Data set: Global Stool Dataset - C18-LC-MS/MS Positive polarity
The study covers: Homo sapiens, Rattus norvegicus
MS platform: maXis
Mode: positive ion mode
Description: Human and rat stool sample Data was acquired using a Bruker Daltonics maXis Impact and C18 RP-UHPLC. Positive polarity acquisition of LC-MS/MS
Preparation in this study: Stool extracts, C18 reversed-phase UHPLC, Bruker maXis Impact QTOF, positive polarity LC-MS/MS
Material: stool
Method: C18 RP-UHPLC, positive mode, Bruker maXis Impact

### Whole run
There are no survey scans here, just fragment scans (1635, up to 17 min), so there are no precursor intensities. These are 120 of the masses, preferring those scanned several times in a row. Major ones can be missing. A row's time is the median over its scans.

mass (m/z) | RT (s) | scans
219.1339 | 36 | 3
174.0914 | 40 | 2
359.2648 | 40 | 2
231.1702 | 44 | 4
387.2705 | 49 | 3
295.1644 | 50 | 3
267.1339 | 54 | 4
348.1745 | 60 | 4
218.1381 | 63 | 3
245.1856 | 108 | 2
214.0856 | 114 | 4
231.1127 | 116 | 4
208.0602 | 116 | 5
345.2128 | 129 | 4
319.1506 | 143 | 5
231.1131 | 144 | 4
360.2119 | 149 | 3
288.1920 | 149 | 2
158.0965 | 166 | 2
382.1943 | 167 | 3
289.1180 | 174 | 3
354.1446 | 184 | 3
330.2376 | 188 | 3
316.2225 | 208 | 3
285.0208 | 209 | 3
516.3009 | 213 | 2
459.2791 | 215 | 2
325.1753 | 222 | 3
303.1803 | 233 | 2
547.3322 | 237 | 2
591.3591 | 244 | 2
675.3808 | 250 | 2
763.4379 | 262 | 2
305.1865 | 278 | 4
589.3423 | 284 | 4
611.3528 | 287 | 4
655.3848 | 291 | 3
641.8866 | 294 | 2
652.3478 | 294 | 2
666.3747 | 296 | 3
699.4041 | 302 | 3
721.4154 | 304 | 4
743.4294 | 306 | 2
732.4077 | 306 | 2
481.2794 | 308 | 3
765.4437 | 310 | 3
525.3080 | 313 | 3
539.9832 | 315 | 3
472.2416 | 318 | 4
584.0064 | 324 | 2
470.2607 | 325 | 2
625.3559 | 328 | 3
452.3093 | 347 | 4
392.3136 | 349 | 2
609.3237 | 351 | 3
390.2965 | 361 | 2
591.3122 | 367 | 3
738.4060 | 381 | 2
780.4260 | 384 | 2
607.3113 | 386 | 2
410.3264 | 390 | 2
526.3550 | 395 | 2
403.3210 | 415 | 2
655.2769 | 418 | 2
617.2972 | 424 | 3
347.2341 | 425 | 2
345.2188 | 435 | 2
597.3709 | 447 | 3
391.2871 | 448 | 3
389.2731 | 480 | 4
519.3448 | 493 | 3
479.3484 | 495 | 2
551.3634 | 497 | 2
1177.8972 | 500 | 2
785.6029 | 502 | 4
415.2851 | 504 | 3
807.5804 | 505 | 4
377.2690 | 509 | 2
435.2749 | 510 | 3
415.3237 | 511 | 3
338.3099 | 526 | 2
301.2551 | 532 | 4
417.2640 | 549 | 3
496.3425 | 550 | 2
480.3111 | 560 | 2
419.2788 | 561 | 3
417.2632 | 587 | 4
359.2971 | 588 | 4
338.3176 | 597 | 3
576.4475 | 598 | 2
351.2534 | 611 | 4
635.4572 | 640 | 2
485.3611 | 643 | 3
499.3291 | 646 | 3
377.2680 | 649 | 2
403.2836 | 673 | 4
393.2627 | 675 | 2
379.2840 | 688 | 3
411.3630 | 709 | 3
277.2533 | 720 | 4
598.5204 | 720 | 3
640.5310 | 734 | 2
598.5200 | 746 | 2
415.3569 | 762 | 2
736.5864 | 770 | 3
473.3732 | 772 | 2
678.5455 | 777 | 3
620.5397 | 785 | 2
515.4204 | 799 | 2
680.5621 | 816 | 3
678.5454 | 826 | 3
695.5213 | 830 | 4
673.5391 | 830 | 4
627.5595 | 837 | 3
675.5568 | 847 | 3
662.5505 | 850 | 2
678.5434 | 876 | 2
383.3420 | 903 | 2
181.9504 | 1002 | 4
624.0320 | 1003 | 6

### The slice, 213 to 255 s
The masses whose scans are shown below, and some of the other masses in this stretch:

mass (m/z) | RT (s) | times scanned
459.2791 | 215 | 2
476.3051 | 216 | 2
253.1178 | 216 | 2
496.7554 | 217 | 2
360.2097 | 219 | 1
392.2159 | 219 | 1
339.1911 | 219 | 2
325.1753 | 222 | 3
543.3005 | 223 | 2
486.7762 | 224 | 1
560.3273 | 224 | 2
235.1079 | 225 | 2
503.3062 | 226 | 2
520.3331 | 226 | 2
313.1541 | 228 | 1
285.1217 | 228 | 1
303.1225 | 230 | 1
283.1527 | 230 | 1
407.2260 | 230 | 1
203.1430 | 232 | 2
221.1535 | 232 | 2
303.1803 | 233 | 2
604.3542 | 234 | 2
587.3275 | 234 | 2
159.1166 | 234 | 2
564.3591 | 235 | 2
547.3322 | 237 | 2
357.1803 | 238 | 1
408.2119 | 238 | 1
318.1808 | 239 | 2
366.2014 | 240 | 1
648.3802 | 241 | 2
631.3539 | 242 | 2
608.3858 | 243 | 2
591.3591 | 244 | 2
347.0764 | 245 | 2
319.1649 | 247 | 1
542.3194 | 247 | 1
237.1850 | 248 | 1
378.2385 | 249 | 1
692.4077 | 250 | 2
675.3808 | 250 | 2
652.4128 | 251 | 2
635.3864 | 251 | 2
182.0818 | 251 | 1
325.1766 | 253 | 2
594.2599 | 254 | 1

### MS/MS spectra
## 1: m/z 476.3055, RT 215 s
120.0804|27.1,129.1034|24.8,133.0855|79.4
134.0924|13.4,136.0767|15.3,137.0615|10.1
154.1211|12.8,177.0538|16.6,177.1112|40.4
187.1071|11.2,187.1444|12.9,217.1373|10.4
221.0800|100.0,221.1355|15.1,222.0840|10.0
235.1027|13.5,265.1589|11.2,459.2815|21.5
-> Tentative composition C20H46NO11+. This scan alone may not settle the call.
Peak assignments:
459.2815 C20H43O11+
221.1355 C17H17+
221.0800 C12H13O4+
177.1112 C8H17O4+
177.0538 C10H9O3+
137.0615 C8H9O2+
133.0855 C6H13O3+

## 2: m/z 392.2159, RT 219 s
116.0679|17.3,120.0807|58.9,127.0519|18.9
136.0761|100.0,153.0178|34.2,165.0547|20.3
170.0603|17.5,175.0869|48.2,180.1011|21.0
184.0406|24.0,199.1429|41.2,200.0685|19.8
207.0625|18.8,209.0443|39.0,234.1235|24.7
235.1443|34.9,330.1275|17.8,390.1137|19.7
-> Tentative composition C20H30N3O5+. This scan alone may not settle the call.
Peak assignments:
235.1443 C13H19N2O2+
234.1235 C12H16N3O2+
209.0443 C10H9O5+
200.0685 C7H10N3O4+
199.1429 C10H19N2O2+
184.0406 C11H6NO2+
180.1011 C10H14NO2+
175.0869 C10H11N2O+
170.0603 C11H8NO+
165.0547 C9H9O3+
153.0178 C7H5O4+
136.0761 C8H10NO+
127.0519 C5H7N2O2+
120.0807 C8H10N+

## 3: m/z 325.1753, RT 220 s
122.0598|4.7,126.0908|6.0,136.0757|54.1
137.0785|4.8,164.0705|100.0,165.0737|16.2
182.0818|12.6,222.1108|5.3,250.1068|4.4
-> Tentative composition C16H25N2O5+. The call may need more than this one scan.
Peak assignments:
250.1068 C13H16NO4+
222.1108 C12H16NO3+
182.0818 C9H12NO3+
164.0705 C9H10NO2+
136.0757 C8H10NO+
126.0908 C7H12NO+
122.0598 C7H8NO+

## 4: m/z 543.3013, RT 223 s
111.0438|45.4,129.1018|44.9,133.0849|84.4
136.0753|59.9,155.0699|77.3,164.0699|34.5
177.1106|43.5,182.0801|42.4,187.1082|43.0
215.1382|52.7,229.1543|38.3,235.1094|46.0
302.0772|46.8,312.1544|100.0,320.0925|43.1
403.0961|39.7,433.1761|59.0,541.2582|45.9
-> Not annotated.

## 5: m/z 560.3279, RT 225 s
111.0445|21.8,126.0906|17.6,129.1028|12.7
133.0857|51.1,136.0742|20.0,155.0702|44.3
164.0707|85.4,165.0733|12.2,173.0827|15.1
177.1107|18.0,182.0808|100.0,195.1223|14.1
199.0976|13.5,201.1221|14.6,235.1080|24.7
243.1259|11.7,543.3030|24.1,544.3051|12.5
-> Tentative composition C24H50NO13+. This scan alone may not settle the call.
Peak assignments:
543.3030 C24H47O13+
199.0976 C10H15O4+
195.1223 C8H19O5+
182.0808 C9H12NO3+
173.0827 C8H13O4+
164.0707 C9H10NO2+
155.0702 C8H11O3+
133.0857 C6H13O3+
111.0445 C6H7O2+

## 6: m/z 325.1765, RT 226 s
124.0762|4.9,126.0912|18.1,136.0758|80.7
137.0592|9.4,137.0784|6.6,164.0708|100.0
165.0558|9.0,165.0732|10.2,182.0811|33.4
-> Tentative composition C19H26NaO3+. Another ion of the same compound would help confirm this. Some main peaks are unassigned, so the spectrum may be mixed.

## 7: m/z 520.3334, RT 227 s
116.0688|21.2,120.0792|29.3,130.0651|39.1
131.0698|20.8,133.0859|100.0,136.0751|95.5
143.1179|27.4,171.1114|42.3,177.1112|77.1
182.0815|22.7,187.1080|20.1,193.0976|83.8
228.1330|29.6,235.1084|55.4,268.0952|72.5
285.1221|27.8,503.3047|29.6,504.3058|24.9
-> Tentative composition C22H50NO12+.
Peak assignments:
504.3058 C21H46NO12+
503.3047 C22H47O12+
182.0815 C9H12NO3+
177.1112 C8H17O4+
133.0859 C6H13O3+
131.0698 C6H11O3+

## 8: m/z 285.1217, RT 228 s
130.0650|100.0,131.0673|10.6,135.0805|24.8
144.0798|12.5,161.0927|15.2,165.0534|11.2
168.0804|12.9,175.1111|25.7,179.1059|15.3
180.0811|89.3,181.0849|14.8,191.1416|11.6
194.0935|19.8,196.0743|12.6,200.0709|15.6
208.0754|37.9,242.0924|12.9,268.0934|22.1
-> Neutral losses: NH3 to 268.0934. Candidate ion formulas, none certain: C16H17N2O3+ 0.44.

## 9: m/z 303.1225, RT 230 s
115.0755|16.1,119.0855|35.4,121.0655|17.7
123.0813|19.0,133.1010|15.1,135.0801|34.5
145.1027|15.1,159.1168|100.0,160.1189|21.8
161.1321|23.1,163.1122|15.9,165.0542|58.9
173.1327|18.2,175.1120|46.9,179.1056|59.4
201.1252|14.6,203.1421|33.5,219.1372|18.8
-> Candidate ion formulas, none certain: C17H19O5+ 0.46.

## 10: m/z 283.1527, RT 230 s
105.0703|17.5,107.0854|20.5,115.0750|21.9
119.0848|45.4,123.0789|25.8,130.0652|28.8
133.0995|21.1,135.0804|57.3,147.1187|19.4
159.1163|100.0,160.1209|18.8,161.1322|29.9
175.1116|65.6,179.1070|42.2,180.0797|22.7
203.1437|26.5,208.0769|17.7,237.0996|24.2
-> No confident match or formula.

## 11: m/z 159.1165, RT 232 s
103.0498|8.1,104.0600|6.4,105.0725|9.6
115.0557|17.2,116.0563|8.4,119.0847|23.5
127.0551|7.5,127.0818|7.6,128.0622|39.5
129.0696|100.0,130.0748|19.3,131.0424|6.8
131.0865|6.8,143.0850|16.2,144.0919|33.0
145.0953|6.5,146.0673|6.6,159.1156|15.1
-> Tentative composition C12H15+.
Peak assignments:
159.1156 C12H15+ precursor
143.0850 C11H11+
131.0865 C10H11+
129.0696 C10H9+
119.0847 C9H11+
115.0557 C9H7+

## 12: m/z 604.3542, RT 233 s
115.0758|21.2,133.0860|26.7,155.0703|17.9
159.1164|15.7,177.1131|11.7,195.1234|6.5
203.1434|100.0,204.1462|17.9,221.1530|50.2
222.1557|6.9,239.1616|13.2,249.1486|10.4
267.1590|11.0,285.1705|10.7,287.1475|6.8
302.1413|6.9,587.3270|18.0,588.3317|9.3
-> Likely formula C26H50O14 ([M+NH4]+, ion C26H54NO14+). This scan alone may not settle the call.
Peak assignments:
588.3317 C25H50NO14+
587.3270 C26H51O14+
302.1413 C17H20NO4+
285.1705 C15H25O5+
267.1590 C15H23O4+
249.1486 C15H21O3+
221.1530 C14H21O2+
203.1434 C14H19O+
195.1234 C8H19O5+
177.1131 C8H17O4+
159.1164 C12H15+
155.0703 C8H11O3+
133.0860 C6H13O3+
115.0758 C6H11O2+

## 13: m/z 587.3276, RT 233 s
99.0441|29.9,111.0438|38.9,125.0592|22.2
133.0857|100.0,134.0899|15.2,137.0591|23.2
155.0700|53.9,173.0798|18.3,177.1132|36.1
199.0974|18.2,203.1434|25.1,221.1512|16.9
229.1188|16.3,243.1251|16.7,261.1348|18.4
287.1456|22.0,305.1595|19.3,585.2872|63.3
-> Appears at about the same time as scan 12, and the two masses fit one molecule, C26H50O14, as [M+NH4]+ there and [M+H]+ here. So this ion is probably C26H51O14+.
Chance of each structure for C26H50O14 [M+H]+:
0.08 OCCOCCOCCOCCOCCOC1COC2C(OCCOCCOCCOCCOCCO)COC12 (in silico)
0.05 O=C(CCCCC(=O)OCCOCCOCCOCCOCCO)OCCOCCOCCOCCOCCO (in silico)
0.87 other
Peak assignments:
305.1595 C14H25O7+
287.1456 C21H19O+
261.1348 C12H21O6+
243.1251 C12H19O5+
203.1434 C14H19O+
199.0974 C10H15O4+
177.1132 C8H17O4+
173.0798 C8H13O4+
155.0700 C8H11O3+
137.0591 C8H9O2+
133.0857 C6H13O3+
125.0592 C7H9O2+
111.0438 C6H7O2+
99.0441 C5H7O2+

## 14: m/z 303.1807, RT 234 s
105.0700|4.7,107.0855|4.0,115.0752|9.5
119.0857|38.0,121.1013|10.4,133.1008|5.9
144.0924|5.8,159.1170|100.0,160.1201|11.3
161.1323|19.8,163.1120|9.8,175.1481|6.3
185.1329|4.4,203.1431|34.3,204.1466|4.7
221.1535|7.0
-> Likely formula C15H26O6 ([M+H]+, ion C15H27O6+).
Peak assignments:
221.1535 C14H21O2+
203.1431 C14H19O+
185.1329 C14H17+
175.1481 C13H19+
163.1120 C11H15O+
161.1323 C12H17+
159.1170 C12H15+
133.1008 C10H13+
121.1013 C9H13+
119.0857 C9H11+
115.0752 C6H11O2+
107.0855 C8H11+
105.0700 C8H9+

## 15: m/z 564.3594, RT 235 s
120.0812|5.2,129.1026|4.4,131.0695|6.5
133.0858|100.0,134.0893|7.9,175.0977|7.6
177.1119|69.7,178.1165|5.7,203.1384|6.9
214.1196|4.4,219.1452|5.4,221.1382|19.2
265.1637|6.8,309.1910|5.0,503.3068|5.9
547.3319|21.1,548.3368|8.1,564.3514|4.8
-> [M+NH4]+ of C24H50O13, probably dodecaethylene glycol, OCCOCCOCCOCCOCCOCCOCCOCCOCCOCCOCCOCCO. Likely class: Organooxygen compounds.
Chance of each structure for C24H50O13 [M+NH4]+:
0.79 dodecaethylene glycol, OCCOCCOCCOCCOCCOCCOCCOCCOCCOCCOCCOCCO
0.21 other
Peak assignments:
547.3319 C24H51O13+
503.3068 C22H47O12+
309.1910 C14H29O7+
265.1637 C12H25O6+
221.1382 C10H21O5+
177.1119 C8H17O4+
175.0977 C8H15O4+
133.0858 C6H13O3+
131.0695 C6H11O3+

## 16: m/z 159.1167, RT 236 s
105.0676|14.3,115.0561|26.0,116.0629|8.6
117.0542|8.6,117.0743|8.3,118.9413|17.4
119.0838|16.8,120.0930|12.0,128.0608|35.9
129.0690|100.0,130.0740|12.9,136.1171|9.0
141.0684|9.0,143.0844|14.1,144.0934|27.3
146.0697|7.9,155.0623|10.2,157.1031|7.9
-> Tentative composition C12H15+.
Peak assignments:
143.0844 C11H11+
129.0690 C10H9+
115.0561 C9H7+

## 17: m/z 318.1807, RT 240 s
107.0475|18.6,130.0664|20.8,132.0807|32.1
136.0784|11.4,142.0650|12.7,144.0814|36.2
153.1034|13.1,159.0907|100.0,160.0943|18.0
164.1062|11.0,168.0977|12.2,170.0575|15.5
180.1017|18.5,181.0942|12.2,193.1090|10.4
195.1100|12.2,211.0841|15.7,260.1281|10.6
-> Tentative composition C17H24N3O3+. Likely class: Carboxylic acids and derivatives.
Chance of each structure for C17H23N3O3 [M+H]+:
0.21 tryptophylisoleucine, CCC(C)C(NC(=O)C(N)Cc1c[nH]c2ccccc12)C(=O)O
0.15 CC(C)CC(NC(=O)C(N)Cc1c[nH]c2ccccc12)C(=O)O
0.64 other
Peak assignments:
260.1281 C15H18NO3+
180.1017 C10H14NO2+
170.0575 C6H8N3O3+
164.1062 C10H14NO+
159.0907 C10H11N2+
153.1034 C8H13N2O+
144.0814 C10H10N+
142.0650 C10H8N+
132.0807 C9H10N+
130.0664 C9H8N+

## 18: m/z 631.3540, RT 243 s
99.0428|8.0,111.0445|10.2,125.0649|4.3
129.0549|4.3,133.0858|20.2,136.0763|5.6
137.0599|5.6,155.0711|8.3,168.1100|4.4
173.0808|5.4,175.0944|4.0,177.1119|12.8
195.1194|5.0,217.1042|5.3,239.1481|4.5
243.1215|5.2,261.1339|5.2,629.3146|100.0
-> Tentative composition C28H55O15+. Some main peaks are unassigned, so the spectrum may be mixed.

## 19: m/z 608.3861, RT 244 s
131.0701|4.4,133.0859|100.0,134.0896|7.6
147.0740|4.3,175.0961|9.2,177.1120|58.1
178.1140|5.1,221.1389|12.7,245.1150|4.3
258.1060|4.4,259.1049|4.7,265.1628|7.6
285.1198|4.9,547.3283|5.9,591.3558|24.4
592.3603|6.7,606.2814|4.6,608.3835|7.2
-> [M+NH4]+ of C26H54O14, probably HO-PEG13-OH, OCCOCCOCCOCCOCCOCCOCCOCCOCCOCCOCCOCCOCCO. Likely class: Organooxygen compounds.
Chance of each structure for C26H54O14 [M+NH4]+:
0.72 HO-PEG13-OH, OCCOCCOCCOCCOCCOCCOCCOCCOCCOCCOCCOCCOCCO
0.28 other
Peak assignments:
608.3835 C26H58NO14+ precursor
591.3558 C26H55O14+
547.3283 C24H51O13+
285.1198 C10H21O9+
259.1049 C8H19O9+
221.1389 C10H21O5+
177.1120 C8H17O4+
175.0961 C8H15O4+
133.0859 C6H13O3+
131.0701 C6H11O3+

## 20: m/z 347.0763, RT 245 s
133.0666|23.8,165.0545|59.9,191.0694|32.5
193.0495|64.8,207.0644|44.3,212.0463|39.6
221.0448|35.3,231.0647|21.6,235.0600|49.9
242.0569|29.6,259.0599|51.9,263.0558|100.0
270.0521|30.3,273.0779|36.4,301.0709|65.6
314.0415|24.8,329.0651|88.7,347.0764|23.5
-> Neutral losses: H2O to 329.0651, CH2O2 to 301.0709, C2H2O3 to 273.0779. Candidate ion formulas, none certain: C17H15O8+ 0.56; C15H16NaO8+ 0.30. If C17H15O8+: fragments: 329.0651 C17H13O7+, 301.0709 C16H13O6+, 273.0779 C15H13O5+, 263.0558 C13H11O6+, 259.0599 C14H11O5+, 235.0600 C12H11O5+, 231.0647 C13H11O4+, 221.0448 C11H9O5+, 207.0644 C11H11O4+, 193.0495 C10H9O4+, 191.0694 C11H11O3+, 165.0545 C9H9O3+, 133.0666 C9H9O+.

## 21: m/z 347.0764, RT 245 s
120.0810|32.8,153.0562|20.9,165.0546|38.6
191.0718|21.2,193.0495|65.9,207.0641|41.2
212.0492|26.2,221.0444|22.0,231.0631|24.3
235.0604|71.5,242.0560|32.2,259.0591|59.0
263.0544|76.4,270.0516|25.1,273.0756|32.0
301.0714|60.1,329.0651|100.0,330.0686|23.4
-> Neutral losses: H2O to 329.0651, CH2O2 to 301.0714, C2H2O3 to 273.0756. Candidate ion formulas, none certain: C15H16NaO8+ 0.47; C11H16N4O7P+ 0.09.

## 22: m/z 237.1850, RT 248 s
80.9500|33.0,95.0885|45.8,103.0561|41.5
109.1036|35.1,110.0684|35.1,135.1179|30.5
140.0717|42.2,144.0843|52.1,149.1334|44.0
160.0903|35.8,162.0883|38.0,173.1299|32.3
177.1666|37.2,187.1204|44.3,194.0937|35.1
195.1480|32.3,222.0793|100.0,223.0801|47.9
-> Fragments with one fitting formula: 135.1179 C10H15+.

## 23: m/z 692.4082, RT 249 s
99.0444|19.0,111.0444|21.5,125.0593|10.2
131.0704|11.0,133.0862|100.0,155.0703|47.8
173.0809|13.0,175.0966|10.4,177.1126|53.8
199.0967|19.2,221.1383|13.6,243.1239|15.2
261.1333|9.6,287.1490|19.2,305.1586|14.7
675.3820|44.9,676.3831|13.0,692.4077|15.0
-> Tentative composition C30H62NO16+.
Peak assignments:
692.4077 C30H62NO16+ precursor
675.3820 C30H59O16+
305.1586 C14H25O7+
287.1490 C14H23O6+
261.1333 C12H21O6+
243.1239 C12H19O5+
221.1383 C10H21O5+
199.0967 C10H15O4+
177.1126 C8H17O4+
175.0966 C8H15O4+
173.0809 C8H13O4+
155.0703 C8H11O3+
133.0862 C6H13O3+
131.0704 C6H11O3+
125.0593 C7H9O2+
111.0444 C6H7O2+
99.0444 C5H7O2+

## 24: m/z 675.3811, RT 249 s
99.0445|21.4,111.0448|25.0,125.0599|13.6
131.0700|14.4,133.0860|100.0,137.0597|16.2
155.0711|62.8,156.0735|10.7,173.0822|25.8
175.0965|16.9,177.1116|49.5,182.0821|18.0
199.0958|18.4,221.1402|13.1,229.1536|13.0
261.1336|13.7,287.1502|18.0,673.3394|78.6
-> Likely formula C30H58O16 ([M+H]+, ion C30H59O16+).
Chance of each structure for C30H58O16 [M+H]+:
0.06 O=C(CCCCC(=O)OCCOCCOCCOCCOCCOCCO)OCCOCCOCCOCCOCCOCCO (in silico)
0.03 O=C(O)CCCCC(=O)OCCOCCOCCOCCOCCOCCOCCOCCOCCOCCOCCOCCO
0.03 OCCOCCOCCOCCOCCOCCOC1COC2C(OCCOCCOCCOCCOCCOCCO)COC12 (in silico)
0.88 other
Peak assignments:
287.1502 C14H23O6+
261.1336 C12H21O6+
221.1402 C10H21O5+
199.0958 C10H15O4+
177.1116 C8H17O4+
175.0965 C8H15O4+
173.0822 C8H13O4+
155.0711 C8H11O3+
137.0597 C8H9O2+
133.0860 C6H13O3+
131.0700 C6H11O3+
125.0599 C7H9O2+
111.0448 C6H7O2+
99.0445 C5H7O2+

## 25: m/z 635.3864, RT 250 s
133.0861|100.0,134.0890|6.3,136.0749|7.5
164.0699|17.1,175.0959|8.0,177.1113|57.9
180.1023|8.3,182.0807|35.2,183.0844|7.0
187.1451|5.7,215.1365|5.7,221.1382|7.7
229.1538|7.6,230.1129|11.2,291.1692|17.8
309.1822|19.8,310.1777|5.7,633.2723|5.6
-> [M+H]+ of C28H58O15, probably HO-PEG14-OH, OCCOCCOCCOCCOCCOCCOCCOCCOCCOCCOCCOCCOCCOCCO. This scan alone may not settle the call.
Chance of each structure for C28H58O15 [M+H]+:
0.78 HO-PEG14-OH, OCCOCCOCCOCCOCCOCCOCCOCCOCCOCCOCCOCCOCCOCCO
0.03 COC(COCCO)COCC(COCC(COCC(COCC(COCC(COCCO)OC)OC)OC)OC)OC
0.19 other
Peak assignments:
221.1382 C10H21O5+
177.1113 C8H17O4+
175.0959 C8H15O4+
133.0861 C6H13O3+

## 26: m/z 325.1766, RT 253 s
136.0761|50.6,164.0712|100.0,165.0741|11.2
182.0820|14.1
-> Tentative composition C16H25N2O5+. The call may need more than this one scan.
Peak assignments:
182.0820 C9H12NO3+
164.0712 C9H10NO2+
136.0761 C8H10NO+

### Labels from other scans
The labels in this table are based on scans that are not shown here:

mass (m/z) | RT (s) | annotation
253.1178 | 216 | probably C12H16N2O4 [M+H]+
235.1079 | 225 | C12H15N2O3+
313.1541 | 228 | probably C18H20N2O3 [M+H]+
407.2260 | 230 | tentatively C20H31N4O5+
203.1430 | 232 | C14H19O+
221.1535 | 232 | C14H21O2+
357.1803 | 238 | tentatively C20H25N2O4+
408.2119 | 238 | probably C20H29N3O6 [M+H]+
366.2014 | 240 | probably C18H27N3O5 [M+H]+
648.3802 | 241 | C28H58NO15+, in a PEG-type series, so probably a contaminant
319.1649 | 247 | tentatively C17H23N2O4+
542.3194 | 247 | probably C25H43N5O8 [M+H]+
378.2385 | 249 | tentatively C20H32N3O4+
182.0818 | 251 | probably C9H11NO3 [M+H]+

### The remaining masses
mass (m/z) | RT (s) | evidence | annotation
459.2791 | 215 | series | probably an ethoxylated polymer, one of a series with steps of C2H4O
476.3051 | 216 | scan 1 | tentatively C20H46NO11+, in a PEG-type series, so probably a contaminant
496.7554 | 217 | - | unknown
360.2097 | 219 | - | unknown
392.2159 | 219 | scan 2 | tentatively C20H30N3O5+
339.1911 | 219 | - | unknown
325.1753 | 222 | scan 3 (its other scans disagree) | tentatively C16H25N2O5+
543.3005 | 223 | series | probably an ethoxylated polymer, one of a series with steps of C2H4O
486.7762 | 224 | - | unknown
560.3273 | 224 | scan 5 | tentatively C24H50NO13+, in a PEG-type series, so probably a contaminant
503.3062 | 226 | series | probably an ethoxylated polymer, one of a series with steps of C2H4O
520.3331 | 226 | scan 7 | tentatively C22H50NO12+, in a PEG-type series, so probably a contaminant
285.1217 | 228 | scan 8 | unknown
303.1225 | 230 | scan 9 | unknown
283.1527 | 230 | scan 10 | unknown
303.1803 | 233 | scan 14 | probably C15H26O6 [M+H]+
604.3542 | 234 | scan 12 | probably C26H50O14 [M+NH4]+, in a PEG-type series, so probably a contaminant
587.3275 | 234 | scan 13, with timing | probably [M+H]+ of the molecule that gives 604.3542 (C26H50O14), in a PEG-type series, so probably a contaminant
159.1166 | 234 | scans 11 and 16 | tentatively C12H15+
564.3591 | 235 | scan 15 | likely dodecaethylene glycol, C24H50O13 [M+NH4]+, usually a lab contaminant
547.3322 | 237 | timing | probably [M+H]+ of the molecule that gives 564.3591 (likely dodecaethylene glycol), usually a lab contaminant
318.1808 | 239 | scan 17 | tentatively C17H24N3O3+
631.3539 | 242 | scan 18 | tentatively C28H55O15+ (the spectrum may be mixed), in a PEG-type series, so probably a contaminant
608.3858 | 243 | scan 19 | likely HO-PEG13-OH, C26H54O14 [M+NH4]+, usually a lab contaminant
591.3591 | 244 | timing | probably [M+H]+ of the molecule that gives 608.3858 (likely HO-PEG13-OH), usually a lab contaminant
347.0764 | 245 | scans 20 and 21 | unknown
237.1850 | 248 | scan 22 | unknown
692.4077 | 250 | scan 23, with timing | probably [M+NH4]+ of the molecule that gives 675.3808 (C30H58O16), in a PEG-type series, so probably a contaminant
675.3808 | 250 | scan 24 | probably C30H58O16 [M+H]+, in a PEG-type series, so probably a contaminant
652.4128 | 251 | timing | probably [M+NH4]+ of the molecule that gives 635.3864 (likely HO-PEG14-OH), usually a lab contaminant
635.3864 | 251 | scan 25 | likely HO-PEG14-OH, C28H58O15 [M+H]+, usually a lab contaminant
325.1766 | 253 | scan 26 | tentatively C16H25N2O5+
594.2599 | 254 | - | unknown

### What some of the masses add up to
- At 234 s, 2 masses probably come from one molecule, C26H50O14, in a PEG-type series, so probably a contaminant: 604.3542 [M+NH4]+ and 587.3275 [M+H]+.
- At 235 s, 2 masses probably come from one molecule, likely dodecaethylene glycol (C24H50O13), usually a lab contaminant: 564.3591 [M+NH4]+ and 547.3322 [M+H]+.
- At 243 s, 2 masses probably come from one molecule, likely HO-PEG13-OH (C26H54O14), usually a lab contaminant: 608.3858 [M+NH4]+ and 591.3591 [M+H]+.
- At 250 s, 2 masses probably come from one molecule, C30H58O16, in a PEG-type series, so probably a contaminant: 675.3808 [M+H]+ and 692.4077 [M+NH4]+.
- At 251 s, 2 masses probably come from one molecule, likely HO-PEG14-OH (C28H58O15), usually a lab contaminant: 635.3864 [M+H]+ and 652.4128 [M+NH4]+.